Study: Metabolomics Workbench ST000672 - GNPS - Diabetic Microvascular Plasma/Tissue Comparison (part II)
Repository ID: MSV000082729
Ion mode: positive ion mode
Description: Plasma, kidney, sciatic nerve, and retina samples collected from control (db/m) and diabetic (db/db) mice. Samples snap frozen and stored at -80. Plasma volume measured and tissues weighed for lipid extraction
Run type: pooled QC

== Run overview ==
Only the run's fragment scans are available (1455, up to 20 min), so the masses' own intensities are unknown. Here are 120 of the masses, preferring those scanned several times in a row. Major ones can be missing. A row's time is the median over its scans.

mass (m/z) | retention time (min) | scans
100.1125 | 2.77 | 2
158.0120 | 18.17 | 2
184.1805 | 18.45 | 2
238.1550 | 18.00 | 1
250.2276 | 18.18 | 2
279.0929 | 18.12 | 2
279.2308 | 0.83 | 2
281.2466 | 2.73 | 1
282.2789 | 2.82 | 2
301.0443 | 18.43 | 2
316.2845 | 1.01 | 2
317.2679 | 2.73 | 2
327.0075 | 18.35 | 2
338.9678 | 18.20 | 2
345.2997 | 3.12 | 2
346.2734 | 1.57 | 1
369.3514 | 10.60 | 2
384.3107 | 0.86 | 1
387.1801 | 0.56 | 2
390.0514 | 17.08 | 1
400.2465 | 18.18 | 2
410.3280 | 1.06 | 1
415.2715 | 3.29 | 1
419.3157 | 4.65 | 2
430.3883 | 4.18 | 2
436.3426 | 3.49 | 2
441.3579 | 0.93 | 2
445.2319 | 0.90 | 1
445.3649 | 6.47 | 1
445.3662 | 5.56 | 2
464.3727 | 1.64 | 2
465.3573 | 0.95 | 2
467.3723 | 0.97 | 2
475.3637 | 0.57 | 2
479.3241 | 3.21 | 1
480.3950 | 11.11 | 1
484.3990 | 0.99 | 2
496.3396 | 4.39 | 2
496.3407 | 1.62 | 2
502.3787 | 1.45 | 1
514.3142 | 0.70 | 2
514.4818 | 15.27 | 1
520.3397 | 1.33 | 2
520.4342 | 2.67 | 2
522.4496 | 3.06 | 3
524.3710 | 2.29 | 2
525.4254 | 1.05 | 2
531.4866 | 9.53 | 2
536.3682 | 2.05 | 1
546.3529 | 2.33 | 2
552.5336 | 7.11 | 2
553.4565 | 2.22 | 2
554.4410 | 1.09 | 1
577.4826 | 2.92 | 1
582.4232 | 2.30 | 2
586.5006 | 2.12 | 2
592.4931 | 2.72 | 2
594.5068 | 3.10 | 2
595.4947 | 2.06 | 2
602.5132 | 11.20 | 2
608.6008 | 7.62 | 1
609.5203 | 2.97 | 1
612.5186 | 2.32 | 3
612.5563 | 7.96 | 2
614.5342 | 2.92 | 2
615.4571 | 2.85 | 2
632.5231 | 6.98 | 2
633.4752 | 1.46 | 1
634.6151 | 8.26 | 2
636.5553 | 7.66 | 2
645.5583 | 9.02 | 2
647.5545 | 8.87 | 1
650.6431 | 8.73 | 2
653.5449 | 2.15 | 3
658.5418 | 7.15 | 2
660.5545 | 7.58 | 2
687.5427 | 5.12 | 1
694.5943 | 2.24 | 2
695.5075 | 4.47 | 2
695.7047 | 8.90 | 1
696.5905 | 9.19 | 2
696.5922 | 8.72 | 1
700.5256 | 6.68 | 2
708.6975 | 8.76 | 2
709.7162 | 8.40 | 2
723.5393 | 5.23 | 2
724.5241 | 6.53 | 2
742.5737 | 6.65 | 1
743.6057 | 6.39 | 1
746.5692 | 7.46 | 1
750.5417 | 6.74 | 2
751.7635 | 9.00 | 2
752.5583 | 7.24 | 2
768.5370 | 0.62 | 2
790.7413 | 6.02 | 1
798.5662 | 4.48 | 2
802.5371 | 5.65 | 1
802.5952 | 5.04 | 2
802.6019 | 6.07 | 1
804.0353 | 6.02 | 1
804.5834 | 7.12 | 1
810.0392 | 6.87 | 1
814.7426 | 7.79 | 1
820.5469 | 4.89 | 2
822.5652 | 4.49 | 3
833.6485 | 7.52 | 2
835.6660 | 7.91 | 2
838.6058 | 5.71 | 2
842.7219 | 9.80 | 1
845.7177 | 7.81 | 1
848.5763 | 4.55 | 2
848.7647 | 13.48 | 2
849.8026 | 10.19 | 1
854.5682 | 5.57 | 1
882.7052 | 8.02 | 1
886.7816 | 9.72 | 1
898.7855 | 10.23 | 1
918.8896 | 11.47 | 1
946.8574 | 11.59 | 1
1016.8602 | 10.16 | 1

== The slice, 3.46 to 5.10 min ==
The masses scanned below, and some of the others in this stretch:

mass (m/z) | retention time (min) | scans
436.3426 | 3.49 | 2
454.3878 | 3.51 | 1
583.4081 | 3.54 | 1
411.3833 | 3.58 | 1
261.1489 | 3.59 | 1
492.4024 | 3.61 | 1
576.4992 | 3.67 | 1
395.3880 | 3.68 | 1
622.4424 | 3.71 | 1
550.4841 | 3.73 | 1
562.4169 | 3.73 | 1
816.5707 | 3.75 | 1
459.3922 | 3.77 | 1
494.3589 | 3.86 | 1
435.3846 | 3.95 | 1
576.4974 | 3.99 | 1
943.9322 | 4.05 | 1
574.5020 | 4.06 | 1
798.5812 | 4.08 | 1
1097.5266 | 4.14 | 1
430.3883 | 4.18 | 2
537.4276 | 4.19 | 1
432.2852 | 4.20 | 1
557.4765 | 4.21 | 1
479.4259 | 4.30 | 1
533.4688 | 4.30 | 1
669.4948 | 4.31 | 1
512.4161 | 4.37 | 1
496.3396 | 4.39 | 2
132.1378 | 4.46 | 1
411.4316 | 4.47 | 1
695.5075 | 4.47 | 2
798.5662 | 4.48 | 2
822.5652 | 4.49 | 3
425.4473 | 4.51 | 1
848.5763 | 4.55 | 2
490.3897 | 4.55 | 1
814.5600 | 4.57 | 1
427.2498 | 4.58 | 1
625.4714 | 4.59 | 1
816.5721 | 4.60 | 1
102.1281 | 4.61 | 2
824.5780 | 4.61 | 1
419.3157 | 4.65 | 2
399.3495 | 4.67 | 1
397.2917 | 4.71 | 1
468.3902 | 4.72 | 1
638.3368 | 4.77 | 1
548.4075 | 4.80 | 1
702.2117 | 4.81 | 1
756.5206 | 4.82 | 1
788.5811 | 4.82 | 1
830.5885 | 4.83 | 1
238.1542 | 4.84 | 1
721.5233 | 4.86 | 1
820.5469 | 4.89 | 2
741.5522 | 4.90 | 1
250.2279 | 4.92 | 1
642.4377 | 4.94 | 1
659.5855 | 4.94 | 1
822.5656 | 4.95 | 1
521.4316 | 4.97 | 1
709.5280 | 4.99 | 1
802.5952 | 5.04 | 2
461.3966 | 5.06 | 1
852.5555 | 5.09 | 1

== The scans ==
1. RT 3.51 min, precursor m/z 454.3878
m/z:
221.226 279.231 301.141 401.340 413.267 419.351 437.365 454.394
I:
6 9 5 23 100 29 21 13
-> Tentative composition C27H52NO4+. Much of the strong signal is not assigned to this ion.

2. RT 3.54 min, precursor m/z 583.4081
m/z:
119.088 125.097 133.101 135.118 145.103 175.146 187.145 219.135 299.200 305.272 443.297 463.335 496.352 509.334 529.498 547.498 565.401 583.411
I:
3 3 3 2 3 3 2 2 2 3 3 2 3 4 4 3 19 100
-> Mass differences fit H2O to 565.401. By mass alone: 135.118 C10H15+, 133.101 C10H13+, 125.097 C8H13O+. Ranked ion formulas (unconfirmed): C33H56N2NaO5+ 0.22. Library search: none.

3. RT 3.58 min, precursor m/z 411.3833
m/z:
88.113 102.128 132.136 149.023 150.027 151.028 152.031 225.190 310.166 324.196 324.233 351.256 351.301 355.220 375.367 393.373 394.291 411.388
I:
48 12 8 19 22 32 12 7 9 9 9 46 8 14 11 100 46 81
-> Tentative composition C26H51O3+.

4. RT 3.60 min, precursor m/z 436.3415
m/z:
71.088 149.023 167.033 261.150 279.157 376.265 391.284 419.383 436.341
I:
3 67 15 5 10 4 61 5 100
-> Tentative composition C26H46NO4+. The call may need more than this one scan. Estimated probability 0.62.
Peak formulas, by exact mass: 436.341 precursor | 391.284 C24H39O4+ loss of C2H7N | 149.023 C8H5O3+

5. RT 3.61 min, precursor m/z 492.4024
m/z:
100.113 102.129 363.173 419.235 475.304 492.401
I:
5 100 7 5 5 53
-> By mass alone: 102.129 C6H16N+. Ranked ion formulas (unconfirmed): C30H54NO4+ 0.18. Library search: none.

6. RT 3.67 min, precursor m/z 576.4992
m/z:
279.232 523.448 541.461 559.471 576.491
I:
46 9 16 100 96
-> Ranked ion formulas (unconfirmed): C36H66NO4+ 0.87. The first would be C36H62O4 as [M+NH4]+. Under C36H66NO4+: fragments: 559.471 C36H63O4+, 541.461 C36H61O3+, 279.232 C18H31O2+. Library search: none. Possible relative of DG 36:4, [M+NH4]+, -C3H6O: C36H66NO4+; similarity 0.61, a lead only.

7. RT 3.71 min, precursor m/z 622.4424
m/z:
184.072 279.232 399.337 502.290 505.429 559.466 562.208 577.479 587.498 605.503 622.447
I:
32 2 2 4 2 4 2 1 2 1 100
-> [M+H]+ of PC 24:0, C32H64NO8P (rule-based lipid annotation).
Peak formulas, by exact mass: 622.447 precursor | 279.232 C18H31O2+

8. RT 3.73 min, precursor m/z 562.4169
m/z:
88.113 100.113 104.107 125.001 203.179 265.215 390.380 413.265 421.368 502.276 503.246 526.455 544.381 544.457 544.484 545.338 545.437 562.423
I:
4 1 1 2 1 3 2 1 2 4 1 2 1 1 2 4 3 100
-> By mass alone: 104.107 C5H14NO+, 100.113 C6H14N+, 88.113 C5H14N+. No formula scored well. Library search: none.

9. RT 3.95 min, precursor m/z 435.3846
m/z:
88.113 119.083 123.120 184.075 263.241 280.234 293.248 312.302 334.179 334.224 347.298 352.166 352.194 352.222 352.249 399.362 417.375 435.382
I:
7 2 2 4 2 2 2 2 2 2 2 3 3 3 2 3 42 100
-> Mass differences fit H2O to 417.375. By mass alone: 88.113 C5H14N+. No formula scored well. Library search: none.

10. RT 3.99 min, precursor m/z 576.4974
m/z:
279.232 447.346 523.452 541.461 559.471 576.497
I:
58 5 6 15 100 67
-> C36H66NO4+; most likely C36H62O4 as [M+NH4]+. No structure assigned. Estimated probability 0.98. Class: Fatty Acyls.
Peak formulas, by exact mass: 576.497 precursor | 559.471 C36H63O4+ loss of NH3 | 541.461 C36H61O3+ loss of H2O + NH3 | 523.452 C36H59O2+ loss of 2 H2O + NH3 | 447.346 C28H47O4+ loss of C8H19N | 279.232 C18H31O2+

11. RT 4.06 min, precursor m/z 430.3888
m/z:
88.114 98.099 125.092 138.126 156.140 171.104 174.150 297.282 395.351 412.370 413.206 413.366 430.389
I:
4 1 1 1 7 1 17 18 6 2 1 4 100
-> The ion is C25H52NO4+. This scan alone may not settle the call.

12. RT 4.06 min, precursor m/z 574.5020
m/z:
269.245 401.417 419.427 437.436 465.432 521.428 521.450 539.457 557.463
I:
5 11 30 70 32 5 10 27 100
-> Ranked ion formulas (unconfirmed): C33H68NO6+ 0.60. The first would be C33H64O6 as [M+NH4]+. Under C33H68NO6+: fragment formulas: 465.432 C30H57O3+, 437.436 C29H57O2+. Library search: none.

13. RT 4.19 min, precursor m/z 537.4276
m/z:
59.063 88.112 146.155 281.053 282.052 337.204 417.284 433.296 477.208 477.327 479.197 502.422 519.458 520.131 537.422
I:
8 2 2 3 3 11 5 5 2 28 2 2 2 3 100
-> By mass alone: 146.155 C8H20NO+, 88.112 C5H14N+. No formula scored well. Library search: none.

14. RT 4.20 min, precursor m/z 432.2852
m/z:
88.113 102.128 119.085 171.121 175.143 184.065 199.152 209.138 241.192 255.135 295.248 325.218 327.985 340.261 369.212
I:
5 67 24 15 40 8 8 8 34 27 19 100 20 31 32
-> By mass alone: 119.085 C9H11+, 102.128 C6H16N+, 88.113 C5H14N+. No formula scored well. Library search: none.

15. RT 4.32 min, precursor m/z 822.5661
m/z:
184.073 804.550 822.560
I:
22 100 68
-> Likely the lipid PC 38:6;O (C46H80NO9P, [M+H]+). Estimated probability 0.83.
Peak formulas, by exact mass: 822.560 precursor | 804.550 C46H79NO8P+ loss of H2O | 184.073 C5H15NO4P+

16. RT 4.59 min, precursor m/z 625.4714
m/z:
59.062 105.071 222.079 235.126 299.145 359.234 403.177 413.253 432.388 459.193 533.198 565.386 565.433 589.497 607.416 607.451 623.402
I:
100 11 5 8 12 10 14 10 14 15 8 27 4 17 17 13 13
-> Mass differences fit HCl to 589.497. By mass alone: 105.071 C8H9+. No formula scored well. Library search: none.

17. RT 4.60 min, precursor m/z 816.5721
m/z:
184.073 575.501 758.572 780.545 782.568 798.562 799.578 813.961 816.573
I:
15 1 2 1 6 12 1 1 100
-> Tentative composition C44H83NO10P+. Another ion of the same compound would help confirm this. Estimated probability 0.66.
Peak formulas, by exact mass: 816.573 precursor | 798.562 C44H81NO9P+ loss of H2O | 758.572 C42H81NO8P+ loss of C2H2O2 | 575.501 C37H67O4+ | 184.073 C5H15NO4P+

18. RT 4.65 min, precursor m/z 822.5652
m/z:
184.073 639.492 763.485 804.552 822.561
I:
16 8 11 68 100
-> Likely the lipid PC 38:6;O (C46H80NO9P, [M+H]+). Estimated probability 0.83.
Peak formulas, by exact mass: 822.561 precursor | 804.552 C46H79NO8P+ loss of H2O | 639.492 C41H68O3P+ loss of C5H13NO6 | 184.073 C5H15NO4P+

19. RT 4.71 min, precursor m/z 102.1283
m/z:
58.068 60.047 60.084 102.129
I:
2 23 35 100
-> Tentative composition C6H16N+. May be an in-source fragment.

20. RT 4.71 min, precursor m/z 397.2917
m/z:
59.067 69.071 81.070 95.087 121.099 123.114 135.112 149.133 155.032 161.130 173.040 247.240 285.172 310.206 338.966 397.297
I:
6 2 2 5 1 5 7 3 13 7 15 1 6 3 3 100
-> By mass alone: 149.133 C11H17+, 81.070 C6H9+. No formula scored well. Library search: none.

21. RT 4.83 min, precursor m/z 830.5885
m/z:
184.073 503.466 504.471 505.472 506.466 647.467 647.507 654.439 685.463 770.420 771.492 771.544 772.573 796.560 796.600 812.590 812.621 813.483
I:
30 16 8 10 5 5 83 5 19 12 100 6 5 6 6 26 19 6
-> Tentative composition C45H85NO10P+.

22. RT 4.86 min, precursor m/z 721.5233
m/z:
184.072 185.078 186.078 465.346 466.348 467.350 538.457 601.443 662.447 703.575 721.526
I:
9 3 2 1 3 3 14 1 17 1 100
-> The ion is C39H75N2NaO6P+.

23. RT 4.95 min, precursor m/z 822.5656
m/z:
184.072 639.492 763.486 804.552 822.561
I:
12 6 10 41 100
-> Likely the lipid PC 38:6;O (C46H80NO9P, [M+H]+). Estimated probability 0.82.
Peak formulas, by exact mass: 822.561 precursor | 804.552 C46H79NO8P+ loss of H2O | 639.492 C41H68O3P+ loss of C5H13NO6

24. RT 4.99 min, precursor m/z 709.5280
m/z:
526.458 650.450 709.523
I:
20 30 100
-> A weak lead: SM 33:2;O2, C38H75N2O6P, [M+Na]+. Another ion of the same compound would help confirm this. Estimated probability 0.54.
Peak formulas, by exact mass: 709.523 precursor | 650.450 C35H66NNaO6P+ loss of C3H9N | 526.458 C33H61NNaO2+ loss of C5H14NO4P

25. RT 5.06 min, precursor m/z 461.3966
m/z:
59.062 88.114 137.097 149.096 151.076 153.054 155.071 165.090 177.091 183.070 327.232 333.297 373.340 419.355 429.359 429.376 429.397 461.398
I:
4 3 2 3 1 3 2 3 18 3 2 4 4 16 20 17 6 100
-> By mass alone: 155.071 C8H11O3+, 137.097 C9H13O+. No formula scored well. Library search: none.

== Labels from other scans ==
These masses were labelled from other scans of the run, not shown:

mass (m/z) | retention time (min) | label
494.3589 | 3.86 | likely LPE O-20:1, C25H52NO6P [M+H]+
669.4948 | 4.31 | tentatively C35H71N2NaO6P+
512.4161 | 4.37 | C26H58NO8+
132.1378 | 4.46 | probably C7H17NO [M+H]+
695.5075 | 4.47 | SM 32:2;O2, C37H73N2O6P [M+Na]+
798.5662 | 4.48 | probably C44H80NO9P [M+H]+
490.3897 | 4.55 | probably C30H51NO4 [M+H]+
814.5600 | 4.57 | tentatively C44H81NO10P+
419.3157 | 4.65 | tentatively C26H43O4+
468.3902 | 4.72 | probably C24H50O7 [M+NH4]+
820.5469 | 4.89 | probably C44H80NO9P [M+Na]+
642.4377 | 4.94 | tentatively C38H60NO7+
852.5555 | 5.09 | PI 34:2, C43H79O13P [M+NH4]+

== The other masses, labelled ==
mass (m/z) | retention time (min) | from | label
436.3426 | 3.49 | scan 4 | tentatively C26H46NO4+
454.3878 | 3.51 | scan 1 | tentatively C27H52NO4+ (the spectrum may be mixed)
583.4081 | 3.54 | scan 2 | no label
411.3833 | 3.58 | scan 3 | tentatively C26H51O3+
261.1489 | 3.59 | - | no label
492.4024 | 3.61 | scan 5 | no label
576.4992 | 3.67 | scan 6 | no label
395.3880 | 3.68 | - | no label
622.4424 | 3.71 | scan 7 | PC 24:0, C32H64NO8P [M+H]+
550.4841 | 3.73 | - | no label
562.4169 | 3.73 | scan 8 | no label
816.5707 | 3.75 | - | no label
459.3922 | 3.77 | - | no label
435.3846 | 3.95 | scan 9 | no label
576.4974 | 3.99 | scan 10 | probably C36H62O4 [M+NH4]+
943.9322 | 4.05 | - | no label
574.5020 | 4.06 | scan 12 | no label
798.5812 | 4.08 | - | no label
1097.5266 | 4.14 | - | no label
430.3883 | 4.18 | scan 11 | probably C25H52NO4+
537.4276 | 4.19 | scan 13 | no label
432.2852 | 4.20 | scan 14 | no label
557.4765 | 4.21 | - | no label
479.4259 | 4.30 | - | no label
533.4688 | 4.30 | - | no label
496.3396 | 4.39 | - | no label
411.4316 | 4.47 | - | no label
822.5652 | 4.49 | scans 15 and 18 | likely PC 38:6;O, C46H80NO9P [M+H]+
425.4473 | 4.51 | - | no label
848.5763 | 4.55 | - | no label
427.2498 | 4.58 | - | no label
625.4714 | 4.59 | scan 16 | no label
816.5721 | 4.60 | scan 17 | tentatively C44H83NO10P+
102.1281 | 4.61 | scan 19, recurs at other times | tentatively C6H16N+ (perhaps background, or a peak's tail)
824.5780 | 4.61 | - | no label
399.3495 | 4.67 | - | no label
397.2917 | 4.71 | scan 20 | no label
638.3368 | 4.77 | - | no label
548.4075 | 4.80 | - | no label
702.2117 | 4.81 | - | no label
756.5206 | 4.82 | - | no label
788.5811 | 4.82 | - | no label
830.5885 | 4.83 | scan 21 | tentatively C45H85NO10P+
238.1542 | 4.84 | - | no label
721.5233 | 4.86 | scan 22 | probably C39H75N2NaO6P+
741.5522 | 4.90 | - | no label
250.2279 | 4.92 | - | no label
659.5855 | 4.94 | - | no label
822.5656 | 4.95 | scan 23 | likely PC 38:6;O, C46H80NO9P [M+H]+
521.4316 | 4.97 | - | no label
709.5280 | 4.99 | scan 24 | tentatively SM 33:2;O2, C38H75N2O6P [M+Na]+
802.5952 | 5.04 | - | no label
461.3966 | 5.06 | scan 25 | no label